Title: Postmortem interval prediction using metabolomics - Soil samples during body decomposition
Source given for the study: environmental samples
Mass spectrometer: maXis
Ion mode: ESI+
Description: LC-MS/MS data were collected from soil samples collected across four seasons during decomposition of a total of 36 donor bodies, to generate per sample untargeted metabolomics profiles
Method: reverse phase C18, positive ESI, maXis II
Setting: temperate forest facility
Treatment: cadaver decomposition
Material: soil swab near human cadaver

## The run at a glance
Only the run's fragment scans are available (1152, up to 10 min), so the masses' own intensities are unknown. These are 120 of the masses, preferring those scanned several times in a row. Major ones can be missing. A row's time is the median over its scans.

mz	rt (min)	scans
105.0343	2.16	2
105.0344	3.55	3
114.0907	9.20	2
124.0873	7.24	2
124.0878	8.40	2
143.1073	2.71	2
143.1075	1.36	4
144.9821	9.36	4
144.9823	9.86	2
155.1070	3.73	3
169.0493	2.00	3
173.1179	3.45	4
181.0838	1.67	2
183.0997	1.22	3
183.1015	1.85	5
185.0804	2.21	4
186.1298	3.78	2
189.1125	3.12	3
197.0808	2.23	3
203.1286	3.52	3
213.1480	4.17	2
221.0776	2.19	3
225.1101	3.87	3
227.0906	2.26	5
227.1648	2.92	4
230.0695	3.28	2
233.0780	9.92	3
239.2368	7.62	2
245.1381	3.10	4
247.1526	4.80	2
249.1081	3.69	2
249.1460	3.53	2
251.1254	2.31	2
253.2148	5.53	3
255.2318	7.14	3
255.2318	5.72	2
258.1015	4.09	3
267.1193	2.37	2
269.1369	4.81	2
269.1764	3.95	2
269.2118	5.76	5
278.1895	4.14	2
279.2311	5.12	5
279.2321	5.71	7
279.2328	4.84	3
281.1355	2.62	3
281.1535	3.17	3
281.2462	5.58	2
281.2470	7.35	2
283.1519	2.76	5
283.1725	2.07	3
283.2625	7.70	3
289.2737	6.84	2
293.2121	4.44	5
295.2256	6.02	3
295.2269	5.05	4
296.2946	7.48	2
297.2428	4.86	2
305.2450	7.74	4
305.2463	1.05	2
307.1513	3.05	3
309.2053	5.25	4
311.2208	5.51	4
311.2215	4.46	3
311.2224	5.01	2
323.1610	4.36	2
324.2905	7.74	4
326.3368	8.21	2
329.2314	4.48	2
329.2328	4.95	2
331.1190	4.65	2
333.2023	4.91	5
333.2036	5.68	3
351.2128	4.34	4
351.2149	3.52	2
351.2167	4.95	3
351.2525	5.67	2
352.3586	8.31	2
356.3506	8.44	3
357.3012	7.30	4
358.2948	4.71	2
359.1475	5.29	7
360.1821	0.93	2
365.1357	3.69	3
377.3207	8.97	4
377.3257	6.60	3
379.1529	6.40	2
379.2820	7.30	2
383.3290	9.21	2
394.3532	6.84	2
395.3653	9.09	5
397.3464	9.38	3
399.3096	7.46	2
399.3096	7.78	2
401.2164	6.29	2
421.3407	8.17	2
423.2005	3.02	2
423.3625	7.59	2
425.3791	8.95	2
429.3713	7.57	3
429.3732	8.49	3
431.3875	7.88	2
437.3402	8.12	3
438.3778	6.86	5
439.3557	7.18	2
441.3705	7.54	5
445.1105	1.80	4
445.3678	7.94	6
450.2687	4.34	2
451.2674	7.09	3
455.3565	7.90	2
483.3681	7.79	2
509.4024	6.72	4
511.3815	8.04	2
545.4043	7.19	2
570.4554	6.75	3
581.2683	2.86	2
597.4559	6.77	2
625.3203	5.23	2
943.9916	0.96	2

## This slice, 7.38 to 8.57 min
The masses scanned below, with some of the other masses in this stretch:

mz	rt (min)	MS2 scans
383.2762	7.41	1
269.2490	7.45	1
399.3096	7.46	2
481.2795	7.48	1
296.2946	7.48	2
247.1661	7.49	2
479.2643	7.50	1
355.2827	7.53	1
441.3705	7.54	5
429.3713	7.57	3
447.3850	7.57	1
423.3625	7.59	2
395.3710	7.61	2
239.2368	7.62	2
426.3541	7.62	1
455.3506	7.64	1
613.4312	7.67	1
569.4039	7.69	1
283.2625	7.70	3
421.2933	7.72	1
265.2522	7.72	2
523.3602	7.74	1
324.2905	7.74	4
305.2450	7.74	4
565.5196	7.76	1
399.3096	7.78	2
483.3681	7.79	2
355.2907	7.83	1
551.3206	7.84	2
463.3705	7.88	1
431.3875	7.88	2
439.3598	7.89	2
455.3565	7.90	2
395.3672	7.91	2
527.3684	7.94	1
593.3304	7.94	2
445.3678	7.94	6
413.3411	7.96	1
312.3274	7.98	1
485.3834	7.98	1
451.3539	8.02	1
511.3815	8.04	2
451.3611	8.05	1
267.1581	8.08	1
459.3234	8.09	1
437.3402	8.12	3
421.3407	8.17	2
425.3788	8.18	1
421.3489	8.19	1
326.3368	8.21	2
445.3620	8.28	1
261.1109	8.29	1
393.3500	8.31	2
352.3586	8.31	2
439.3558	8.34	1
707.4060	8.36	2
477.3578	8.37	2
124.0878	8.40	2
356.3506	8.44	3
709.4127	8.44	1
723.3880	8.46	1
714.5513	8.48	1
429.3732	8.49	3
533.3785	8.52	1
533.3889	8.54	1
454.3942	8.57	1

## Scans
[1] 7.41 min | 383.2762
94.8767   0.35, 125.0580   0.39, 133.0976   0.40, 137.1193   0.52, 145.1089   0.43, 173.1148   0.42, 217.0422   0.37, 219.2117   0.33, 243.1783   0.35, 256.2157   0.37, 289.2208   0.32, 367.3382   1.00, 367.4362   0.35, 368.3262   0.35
Not annotated.

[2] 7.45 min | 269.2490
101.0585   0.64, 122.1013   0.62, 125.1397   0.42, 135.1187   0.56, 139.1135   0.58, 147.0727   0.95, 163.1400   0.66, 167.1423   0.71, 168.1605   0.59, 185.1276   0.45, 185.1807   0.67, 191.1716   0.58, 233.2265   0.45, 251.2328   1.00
Ion formula probably C17H33O2+. A better scan would help confirm this. Some main peaks are unassigned, so the spectrum may be mixed.

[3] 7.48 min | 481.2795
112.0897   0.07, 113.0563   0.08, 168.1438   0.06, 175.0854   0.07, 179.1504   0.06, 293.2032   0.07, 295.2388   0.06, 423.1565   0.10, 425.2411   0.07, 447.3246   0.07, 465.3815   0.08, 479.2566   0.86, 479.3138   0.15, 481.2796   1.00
Ion formula probably C24H42NaO8+. Another ion of the same compound would help confirm this.

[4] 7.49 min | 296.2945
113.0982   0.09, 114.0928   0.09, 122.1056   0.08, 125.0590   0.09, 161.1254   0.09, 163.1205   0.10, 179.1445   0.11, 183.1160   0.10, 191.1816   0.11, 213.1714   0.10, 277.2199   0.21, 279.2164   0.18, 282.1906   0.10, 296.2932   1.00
Fragments with one fitting formula: 114.0928 C6H12NO+.

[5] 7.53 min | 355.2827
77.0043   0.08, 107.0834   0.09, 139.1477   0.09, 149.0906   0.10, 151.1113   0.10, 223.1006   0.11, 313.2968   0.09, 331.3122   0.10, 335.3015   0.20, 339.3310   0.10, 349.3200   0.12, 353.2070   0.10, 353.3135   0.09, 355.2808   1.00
Ion formula probably C21H39O4+. A better scan would help confirm this.

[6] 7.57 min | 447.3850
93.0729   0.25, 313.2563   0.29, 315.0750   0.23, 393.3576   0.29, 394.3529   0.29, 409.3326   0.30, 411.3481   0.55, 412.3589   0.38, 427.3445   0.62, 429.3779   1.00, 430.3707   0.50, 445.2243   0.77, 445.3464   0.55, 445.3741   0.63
Mass differences fit H2O to 429.3779, 3 H2O to 393.3576.

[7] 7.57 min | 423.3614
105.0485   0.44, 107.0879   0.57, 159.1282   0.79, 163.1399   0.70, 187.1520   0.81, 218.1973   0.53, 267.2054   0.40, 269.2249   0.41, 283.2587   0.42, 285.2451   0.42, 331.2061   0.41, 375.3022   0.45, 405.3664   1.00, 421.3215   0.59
Ion formula probably C30H47O+. Another ion of the same compound would help confirm this. Some main peaks are unassigned, so the spectrum may be mixed.

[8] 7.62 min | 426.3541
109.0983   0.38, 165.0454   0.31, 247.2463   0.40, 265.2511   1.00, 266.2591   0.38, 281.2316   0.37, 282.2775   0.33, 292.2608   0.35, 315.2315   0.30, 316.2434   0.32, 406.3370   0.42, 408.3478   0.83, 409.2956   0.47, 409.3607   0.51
Ion formula probably C25H48NO4+. A better scan would help confirm this. Some main peaks are unassigned, so the spectrum may be mixed.

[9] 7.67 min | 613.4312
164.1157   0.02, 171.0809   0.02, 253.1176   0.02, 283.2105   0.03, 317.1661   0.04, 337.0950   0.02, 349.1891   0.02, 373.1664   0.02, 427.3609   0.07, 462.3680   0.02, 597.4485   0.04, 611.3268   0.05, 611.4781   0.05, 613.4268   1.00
Ion formula probably C32H62NaO9+. Another ion of the same compound would help confirm this.

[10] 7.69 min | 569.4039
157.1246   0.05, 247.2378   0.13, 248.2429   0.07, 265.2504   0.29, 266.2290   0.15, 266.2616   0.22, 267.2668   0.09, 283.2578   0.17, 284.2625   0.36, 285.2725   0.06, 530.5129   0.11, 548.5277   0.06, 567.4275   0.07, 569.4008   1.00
No annotation.

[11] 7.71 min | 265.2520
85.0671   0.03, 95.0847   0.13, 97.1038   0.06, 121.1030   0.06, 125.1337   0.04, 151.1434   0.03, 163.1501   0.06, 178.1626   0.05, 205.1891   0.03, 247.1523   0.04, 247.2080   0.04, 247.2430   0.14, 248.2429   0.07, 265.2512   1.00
Ion formula C18H33O+; adduct and structure open.

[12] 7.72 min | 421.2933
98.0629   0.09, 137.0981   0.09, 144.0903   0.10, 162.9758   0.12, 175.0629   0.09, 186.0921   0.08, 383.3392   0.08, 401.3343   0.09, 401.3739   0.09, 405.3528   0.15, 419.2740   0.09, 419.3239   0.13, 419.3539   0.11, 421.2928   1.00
Ion formula probably C23H42NaO5+. Another ion of the same compound would help confirm this.

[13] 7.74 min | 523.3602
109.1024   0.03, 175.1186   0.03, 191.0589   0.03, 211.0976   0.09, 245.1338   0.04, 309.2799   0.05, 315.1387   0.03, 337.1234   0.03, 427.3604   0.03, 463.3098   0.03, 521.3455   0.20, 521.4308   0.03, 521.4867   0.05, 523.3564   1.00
Ion formula C28H52NaO7+; adduct and structure open. Another ion of the same compound would help confirm this.

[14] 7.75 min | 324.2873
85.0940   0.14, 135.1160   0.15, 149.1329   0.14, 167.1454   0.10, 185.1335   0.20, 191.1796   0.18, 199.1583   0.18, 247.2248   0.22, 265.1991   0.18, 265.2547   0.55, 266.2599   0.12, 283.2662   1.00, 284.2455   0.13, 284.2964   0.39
Ion formula probably C20H38NO2+.
Fragment ions: 283.2662 C18H35O2+ loss of C2H3N; 265.2547 C18H33O+ loss of C2H5NO; 191.1796 C14H23+; 149.1329 C11H17+; 135.1160 C10H15+

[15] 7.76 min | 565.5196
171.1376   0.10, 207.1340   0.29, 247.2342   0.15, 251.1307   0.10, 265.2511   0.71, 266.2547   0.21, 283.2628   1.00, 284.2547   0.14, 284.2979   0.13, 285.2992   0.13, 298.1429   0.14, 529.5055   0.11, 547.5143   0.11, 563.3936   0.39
Ion formula probably C36H69O4+.
Fragment ions: 547.5143 C36H67O3+ loss of H2O; 283.2628 C18H35O2+; 265.2511 C18H33O+; 171.1376 C10H19O2+

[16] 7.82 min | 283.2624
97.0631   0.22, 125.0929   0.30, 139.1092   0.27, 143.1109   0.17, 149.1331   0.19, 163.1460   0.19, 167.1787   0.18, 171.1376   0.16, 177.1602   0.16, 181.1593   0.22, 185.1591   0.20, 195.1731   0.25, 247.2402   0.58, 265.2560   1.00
Ion formula C18H35O2+; adduct and structure open.

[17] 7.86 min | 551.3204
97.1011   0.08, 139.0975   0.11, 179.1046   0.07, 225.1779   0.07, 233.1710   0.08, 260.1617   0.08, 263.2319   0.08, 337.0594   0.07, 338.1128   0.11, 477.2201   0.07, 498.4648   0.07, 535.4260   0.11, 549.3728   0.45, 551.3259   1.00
Fragments with one fitting formula: 97.1011 C7H13+.

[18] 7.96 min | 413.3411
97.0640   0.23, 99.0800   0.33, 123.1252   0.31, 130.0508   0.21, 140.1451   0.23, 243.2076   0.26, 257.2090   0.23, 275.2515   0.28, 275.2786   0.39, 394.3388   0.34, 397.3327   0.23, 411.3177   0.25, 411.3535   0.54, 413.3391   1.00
Fragments with one fitting formula: 140.1451 C9H18N+.

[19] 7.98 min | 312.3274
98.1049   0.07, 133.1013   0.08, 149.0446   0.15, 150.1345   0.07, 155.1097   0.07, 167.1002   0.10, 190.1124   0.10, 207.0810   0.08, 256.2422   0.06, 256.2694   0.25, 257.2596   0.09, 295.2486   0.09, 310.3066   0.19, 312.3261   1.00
Ion formula probably C20H42NO+. A better scan would help confirm this.

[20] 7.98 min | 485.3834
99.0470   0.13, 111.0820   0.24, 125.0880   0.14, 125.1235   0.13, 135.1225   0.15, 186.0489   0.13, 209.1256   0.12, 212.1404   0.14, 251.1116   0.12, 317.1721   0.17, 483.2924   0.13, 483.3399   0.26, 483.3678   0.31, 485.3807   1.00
Fragments with one fitting formula: 111.0820 C7H11O+.

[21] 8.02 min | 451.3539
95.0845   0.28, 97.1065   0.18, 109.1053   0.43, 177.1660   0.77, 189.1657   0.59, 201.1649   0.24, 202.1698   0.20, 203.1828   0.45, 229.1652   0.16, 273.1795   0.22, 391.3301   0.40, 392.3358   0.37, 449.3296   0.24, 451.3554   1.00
Ion formula probably C31H47O2+. A better scan would help confirm this. Some main peaks are unassigned, so the spectrum may be mixed.

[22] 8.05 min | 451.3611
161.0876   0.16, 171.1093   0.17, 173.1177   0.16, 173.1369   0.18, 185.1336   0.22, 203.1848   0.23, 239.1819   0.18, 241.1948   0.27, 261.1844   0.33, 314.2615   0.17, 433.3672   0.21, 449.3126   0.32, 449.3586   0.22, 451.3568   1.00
Ion formula probably C31H47O2+. A better scan would help confirm this. Some main peaks are unassigned, so the spectrum may be mixed.

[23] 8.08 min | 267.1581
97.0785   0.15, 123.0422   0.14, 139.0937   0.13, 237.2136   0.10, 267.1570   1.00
Ion formula probably C15H23O4+. A better scan would help confirm this.

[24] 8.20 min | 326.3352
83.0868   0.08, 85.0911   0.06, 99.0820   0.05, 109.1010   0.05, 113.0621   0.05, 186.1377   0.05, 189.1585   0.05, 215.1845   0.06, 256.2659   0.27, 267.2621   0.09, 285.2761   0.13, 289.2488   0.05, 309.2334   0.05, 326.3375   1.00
Mass differences fit C3H9N to 267.2621. Fragments with one fitting formula: 99.0820 C6H11O+, 83.0868 C6H11+.

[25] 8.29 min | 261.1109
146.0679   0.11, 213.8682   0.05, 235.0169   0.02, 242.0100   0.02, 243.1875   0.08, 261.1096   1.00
Ion formula probably C13H18NaO4+. Another ion of the same compound would help confirm this.

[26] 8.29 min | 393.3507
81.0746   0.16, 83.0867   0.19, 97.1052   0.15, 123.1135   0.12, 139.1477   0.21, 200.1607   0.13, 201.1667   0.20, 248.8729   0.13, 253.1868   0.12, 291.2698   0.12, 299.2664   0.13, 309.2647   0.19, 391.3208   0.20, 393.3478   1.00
Fragments with one fitting formula: 139.1477 C10H19+, 83.0867 C6H11+.

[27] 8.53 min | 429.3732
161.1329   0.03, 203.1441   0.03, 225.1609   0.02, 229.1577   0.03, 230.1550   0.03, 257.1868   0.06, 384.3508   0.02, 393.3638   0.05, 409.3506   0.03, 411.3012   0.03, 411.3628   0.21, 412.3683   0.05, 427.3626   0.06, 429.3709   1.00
Ion formula probably C29H49O2+. A better scan would help confirm this.
Fragment ions: 429.3709 C29H49O2+ (precursor); 411.3628 C29H47O+ loss of H2O; 229.1577 C16H21O+; 203.1441 C14H19O+; 161.1329 C12H17+

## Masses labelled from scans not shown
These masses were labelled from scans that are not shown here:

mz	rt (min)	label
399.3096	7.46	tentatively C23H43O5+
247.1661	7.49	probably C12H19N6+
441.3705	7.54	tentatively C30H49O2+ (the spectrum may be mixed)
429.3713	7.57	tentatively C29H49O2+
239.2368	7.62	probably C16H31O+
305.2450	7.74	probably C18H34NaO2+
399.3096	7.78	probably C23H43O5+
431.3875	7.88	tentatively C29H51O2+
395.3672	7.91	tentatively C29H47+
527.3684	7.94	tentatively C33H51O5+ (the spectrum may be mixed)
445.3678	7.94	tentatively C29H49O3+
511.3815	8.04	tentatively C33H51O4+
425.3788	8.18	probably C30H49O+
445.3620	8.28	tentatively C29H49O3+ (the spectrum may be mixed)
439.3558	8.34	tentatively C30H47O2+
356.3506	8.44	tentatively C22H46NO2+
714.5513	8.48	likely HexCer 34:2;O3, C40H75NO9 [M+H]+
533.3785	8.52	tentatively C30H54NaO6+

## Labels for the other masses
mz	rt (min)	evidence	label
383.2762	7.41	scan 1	unknown
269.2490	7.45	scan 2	tentatively C17H33O2+ (the spectrum may be mixed)
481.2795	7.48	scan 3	tentatively C24H42NaO8+
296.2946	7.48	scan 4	unknown
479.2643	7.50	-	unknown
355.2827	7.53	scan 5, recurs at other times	tentatively C21H39O4+ (perhaps background, or a peak's tail)
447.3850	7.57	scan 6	unknown
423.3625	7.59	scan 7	tentatively C30H47O+ (the spectrum may be mixed)
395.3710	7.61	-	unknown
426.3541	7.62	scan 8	tentatively C25H48NO4+ (the spectrum may be mixed)
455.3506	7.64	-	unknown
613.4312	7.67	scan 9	tentatively C32H62NaO9+
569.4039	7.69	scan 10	unknown
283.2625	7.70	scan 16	probably C18H35O2+
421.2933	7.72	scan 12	tentatively C23H42NaO5+
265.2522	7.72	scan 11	probably C18H33O+
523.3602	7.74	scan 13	probably C28H52NaO7+
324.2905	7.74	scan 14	tentatively C20H38NO2+
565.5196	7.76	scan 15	tentatively C36H69O4+
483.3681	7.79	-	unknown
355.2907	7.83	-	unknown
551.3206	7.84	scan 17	unknown
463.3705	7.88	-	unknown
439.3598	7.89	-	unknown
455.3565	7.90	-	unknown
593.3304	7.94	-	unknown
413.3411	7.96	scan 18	unknown
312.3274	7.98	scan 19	tentatively C20H42NO+
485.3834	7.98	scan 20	unknown
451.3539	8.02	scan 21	tentatively C31H47O2+ (the spectrum may be mixed)
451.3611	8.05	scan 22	tentatively C31H47O2+ (the spectrum may be mixed)
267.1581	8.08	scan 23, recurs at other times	tentatively C15H23O4+ (perhaps background, or a peak's tail)
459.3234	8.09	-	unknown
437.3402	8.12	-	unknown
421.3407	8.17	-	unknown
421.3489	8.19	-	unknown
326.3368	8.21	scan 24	unknown
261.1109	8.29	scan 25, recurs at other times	tentatively C13H18NaO4+ (perhaps background, or a peak's tail)
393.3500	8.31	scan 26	unknown
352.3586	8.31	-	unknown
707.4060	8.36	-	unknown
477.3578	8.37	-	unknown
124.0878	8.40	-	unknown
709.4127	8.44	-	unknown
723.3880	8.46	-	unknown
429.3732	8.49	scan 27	tentatively C29H49O2+
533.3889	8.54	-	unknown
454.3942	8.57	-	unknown